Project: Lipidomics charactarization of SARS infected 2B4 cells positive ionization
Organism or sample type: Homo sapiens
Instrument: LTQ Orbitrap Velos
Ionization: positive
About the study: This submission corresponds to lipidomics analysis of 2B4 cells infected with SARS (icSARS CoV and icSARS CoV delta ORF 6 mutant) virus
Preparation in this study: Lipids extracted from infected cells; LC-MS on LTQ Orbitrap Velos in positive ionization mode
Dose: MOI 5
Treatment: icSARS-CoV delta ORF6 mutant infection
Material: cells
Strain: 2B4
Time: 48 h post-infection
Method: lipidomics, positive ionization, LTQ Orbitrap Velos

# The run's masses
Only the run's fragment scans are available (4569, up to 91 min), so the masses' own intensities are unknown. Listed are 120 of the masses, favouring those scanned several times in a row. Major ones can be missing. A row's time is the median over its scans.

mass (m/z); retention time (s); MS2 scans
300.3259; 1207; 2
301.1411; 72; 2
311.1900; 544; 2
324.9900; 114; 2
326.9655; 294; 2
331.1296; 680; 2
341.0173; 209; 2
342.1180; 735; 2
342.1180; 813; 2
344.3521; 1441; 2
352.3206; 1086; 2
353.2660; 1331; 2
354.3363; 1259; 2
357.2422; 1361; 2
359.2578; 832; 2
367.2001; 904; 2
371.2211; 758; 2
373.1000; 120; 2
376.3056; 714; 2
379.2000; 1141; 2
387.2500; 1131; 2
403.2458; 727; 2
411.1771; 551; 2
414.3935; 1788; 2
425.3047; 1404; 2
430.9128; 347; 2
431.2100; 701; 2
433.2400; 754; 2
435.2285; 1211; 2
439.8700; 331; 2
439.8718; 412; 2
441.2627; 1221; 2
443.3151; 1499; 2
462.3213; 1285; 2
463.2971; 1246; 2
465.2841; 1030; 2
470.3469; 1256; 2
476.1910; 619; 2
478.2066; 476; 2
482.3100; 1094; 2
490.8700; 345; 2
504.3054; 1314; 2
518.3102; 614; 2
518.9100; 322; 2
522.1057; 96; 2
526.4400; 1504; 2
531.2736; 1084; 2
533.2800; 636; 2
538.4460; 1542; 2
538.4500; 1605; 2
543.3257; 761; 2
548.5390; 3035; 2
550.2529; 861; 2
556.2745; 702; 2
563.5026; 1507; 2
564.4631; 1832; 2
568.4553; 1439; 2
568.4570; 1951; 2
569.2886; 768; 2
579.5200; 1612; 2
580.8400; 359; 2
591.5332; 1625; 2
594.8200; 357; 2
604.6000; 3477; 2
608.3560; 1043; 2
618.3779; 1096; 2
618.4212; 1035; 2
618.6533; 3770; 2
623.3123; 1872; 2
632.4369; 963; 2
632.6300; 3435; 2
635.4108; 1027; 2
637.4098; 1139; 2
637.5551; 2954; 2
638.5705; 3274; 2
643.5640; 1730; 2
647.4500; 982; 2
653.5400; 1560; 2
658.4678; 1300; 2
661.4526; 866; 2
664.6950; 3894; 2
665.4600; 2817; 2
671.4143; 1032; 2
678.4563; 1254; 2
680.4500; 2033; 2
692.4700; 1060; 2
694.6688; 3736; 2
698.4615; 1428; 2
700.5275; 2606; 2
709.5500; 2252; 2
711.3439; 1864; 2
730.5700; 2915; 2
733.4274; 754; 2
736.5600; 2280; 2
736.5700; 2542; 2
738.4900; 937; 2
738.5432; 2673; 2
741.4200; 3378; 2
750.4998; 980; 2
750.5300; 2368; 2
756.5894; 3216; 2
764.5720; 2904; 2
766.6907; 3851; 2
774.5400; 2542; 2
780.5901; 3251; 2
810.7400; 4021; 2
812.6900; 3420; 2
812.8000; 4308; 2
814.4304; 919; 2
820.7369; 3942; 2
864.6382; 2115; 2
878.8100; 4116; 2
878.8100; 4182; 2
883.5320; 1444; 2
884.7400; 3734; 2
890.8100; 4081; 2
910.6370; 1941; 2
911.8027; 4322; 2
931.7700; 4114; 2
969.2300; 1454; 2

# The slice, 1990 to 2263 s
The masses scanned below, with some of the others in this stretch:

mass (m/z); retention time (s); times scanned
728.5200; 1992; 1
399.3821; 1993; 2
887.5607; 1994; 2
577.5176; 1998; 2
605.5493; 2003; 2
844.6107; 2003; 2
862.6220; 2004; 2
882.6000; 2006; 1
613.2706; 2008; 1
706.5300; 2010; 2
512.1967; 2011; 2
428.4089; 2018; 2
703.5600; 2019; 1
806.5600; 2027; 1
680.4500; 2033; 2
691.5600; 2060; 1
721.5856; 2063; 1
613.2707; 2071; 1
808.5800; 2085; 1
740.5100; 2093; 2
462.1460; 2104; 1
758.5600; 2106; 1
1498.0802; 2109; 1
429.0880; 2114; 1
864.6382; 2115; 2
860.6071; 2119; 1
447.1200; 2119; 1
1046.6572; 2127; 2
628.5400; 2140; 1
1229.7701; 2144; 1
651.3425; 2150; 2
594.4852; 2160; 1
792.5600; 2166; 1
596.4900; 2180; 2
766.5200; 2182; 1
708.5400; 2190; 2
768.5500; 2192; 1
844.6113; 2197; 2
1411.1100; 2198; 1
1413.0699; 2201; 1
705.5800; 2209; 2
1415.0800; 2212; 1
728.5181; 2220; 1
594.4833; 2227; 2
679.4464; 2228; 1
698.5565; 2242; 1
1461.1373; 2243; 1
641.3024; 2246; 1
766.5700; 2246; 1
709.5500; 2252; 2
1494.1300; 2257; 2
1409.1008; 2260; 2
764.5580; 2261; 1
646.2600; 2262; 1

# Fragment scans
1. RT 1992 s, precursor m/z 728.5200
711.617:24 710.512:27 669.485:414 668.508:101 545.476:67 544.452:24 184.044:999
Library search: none. Ranked ion formulas (unconfirmed): C40H75NO8P+, score 0.88. The first would be C40H74NO8P as [M+H]+.

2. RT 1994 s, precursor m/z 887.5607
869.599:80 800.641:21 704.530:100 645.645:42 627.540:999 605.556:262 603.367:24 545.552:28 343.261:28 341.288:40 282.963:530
Ion formula C45H85NaO13P+; adduct and structure open. This scan alone may not settle the call.

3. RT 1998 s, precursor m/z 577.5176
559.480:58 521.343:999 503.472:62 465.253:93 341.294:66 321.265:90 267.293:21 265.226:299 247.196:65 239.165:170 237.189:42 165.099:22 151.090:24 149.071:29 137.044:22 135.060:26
Best ion formula, uncertain: C37H69O4+. This scan alone may not settle the call. Much of the strong signal is not assigned to this ion.

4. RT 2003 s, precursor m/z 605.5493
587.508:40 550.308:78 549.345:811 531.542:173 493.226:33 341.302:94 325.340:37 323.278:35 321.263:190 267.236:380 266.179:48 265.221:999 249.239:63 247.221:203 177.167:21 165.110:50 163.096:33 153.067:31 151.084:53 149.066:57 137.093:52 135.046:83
Ion formula C39H73O4+; adduct and structure open. This scan alone may not settle the call. Much of the strong signal is not assigned to this ion.

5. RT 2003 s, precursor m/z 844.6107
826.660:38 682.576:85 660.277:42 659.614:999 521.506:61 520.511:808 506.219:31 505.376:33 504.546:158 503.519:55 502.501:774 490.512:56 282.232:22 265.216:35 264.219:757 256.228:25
Ion formula C46H86NO12+; adduct and structure open. This scan alone may not settle the call.

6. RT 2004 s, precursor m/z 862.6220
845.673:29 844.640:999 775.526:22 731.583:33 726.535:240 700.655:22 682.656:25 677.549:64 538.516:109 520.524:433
Best ion formula, uncertain: C46H88NO13+. This scan alone may not settle the call. Much of the strong signal is not assigned to this ion.

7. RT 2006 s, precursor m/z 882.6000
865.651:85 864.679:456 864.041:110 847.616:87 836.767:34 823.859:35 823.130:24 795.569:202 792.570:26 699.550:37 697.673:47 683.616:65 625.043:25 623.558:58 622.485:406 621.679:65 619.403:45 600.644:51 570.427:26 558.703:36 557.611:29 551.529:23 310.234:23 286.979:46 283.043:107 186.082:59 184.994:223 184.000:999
Assigned product ions: 795.569 C49H80O6P+, 623.558 C46H71+, 622.485 C40H64NO4+, 184.000 C3H7NO6P+. Best ion formula, uncertain: C52H85NO8P+.

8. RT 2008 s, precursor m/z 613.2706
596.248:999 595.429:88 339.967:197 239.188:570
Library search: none. Ranked ion formulas (unconfirmed): C27H41N4O12+, score 0.26; C33H39F2N2O7+, score 0.13.

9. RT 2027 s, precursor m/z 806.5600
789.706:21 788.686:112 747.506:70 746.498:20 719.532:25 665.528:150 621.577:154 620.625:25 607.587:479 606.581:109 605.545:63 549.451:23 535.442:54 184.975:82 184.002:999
Best ion formula, uncertain: C46H79NO8P+. What was isolated is the M+2 isotope of that ion.

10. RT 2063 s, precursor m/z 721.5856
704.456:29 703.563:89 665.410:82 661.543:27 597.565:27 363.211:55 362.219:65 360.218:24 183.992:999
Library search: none. Ranked ion formulas (unconfirmed): C39H82N2O7P+, score 0.15.

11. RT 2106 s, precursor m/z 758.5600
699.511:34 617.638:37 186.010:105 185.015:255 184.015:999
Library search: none. Ranked ion formulas (unconfirmed): C42H82NO6P2+, score 0.29.

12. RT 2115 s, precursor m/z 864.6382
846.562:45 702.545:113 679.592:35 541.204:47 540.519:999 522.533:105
Ion formula C46H90NO13+; adduct and structure open. This scan alone may not settle the call.

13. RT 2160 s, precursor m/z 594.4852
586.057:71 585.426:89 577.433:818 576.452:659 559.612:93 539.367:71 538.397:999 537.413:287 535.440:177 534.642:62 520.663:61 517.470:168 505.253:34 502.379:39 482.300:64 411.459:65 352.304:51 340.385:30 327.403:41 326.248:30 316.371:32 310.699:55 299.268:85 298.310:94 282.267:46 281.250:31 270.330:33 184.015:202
Ion formula C32H69NO6P+; adduct and structure open. This scan alone may not settle the call.

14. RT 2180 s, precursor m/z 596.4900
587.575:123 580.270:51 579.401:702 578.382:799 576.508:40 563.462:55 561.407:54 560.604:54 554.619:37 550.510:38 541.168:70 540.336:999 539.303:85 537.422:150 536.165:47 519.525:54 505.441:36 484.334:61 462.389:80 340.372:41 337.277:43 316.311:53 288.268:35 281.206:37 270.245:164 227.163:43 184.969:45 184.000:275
Best ion formula, uncertain: C32H69NO6P+. What was isolated is the M+2 isotope of that ion.

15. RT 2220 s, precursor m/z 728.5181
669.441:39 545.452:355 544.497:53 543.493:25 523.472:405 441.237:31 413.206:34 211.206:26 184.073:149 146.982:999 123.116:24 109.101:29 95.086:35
Peaks explained: 545.452 C33H62NaO4+, 146.982 C2H5NaO4P+. C38H76NNaO8P+; most likely C38H76NO8P as [M+Na]+. No structure assigned. Likely class: Glycerophospholipids.

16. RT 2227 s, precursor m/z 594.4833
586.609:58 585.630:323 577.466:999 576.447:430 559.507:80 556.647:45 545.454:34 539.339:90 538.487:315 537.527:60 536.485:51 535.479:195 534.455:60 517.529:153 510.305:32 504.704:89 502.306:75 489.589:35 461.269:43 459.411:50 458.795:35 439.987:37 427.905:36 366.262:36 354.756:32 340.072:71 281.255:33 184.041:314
Ion formula C32H69NO6P+; adduct and structure open. This scan alone may not settle the call.

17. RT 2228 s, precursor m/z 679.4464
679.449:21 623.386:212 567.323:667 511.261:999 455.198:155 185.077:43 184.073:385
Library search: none. Ranked ion formulas (unconfirmed): C44H59N2O4+, score 0.08. Losses from the precursor: C4H8 to 623.386.

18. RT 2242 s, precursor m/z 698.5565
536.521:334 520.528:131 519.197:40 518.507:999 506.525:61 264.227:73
C40H76NO8+; most likely C40H75NO8 as [M+H]+. No structure assigned. Likely class: Sphingolipids. This scan alone may not settle the call.

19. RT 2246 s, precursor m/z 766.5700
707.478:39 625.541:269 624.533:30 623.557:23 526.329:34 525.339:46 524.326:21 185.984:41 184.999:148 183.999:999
Best ion formula, uncertain: C44H81NO7P+. This scan alone may not settle the call.

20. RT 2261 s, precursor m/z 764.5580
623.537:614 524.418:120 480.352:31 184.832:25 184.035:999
Best ion formula, uncertain: C44H79NO7P+.

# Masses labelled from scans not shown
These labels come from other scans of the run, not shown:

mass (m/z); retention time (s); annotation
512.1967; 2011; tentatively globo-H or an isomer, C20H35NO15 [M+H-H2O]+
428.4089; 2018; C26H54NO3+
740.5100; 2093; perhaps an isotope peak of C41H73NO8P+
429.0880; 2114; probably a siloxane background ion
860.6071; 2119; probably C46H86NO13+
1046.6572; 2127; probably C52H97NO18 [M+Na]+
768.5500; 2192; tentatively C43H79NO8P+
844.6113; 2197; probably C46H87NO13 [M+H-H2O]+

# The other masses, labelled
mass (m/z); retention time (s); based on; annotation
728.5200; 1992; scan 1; unknown
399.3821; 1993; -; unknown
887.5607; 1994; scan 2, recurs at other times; probably C45H85NaO13P+ (perhaps background, or a peak's tail)
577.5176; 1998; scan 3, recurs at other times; tentatively C37H69O4+ (the spectrum may be mixed) (perhaps background, or a peak's tail)
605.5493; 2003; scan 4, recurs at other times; probably C39H73O4+ (the spectrum may be mixed) (perhaps background, or a peak's tail)
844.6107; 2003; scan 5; probably C46H86NO12+
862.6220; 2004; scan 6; tentatively C46H88NO13+ (the spectrum may be mixed)
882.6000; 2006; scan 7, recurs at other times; tentatively C52H85NO8P+ (perhaps background, or a peak's tail)
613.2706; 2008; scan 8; unknown
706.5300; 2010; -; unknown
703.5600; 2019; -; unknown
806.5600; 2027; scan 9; perhaps an isotope peak of C46H79NO8P+
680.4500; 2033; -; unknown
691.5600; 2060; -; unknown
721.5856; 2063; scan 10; unknown
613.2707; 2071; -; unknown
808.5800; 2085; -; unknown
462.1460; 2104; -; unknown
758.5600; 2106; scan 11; unknown
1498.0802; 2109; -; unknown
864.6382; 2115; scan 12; probably C46H90NO13+
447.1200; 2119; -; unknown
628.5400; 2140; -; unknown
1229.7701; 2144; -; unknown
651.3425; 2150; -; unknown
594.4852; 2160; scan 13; probably C32H69NO6P+
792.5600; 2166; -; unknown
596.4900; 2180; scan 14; perhaps an isotope peak of C32H69NO6P+
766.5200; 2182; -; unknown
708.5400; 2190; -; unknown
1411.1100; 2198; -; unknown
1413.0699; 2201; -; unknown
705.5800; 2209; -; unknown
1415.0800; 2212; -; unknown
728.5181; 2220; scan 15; probably C38H76NO8P [M+Na]+
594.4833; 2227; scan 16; probably C32H69NO6P+
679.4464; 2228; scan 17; unknown
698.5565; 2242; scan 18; probably C40H75NO8 [M+H]+
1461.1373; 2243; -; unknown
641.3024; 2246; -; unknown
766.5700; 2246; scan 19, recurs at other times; tentatively C44H81NO7P+ (perhaps background, or a peak's tail)
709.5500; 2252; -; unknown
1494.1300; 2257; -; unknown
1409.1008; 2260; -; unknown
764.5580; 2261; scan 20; tentatively C44H79NO7P+
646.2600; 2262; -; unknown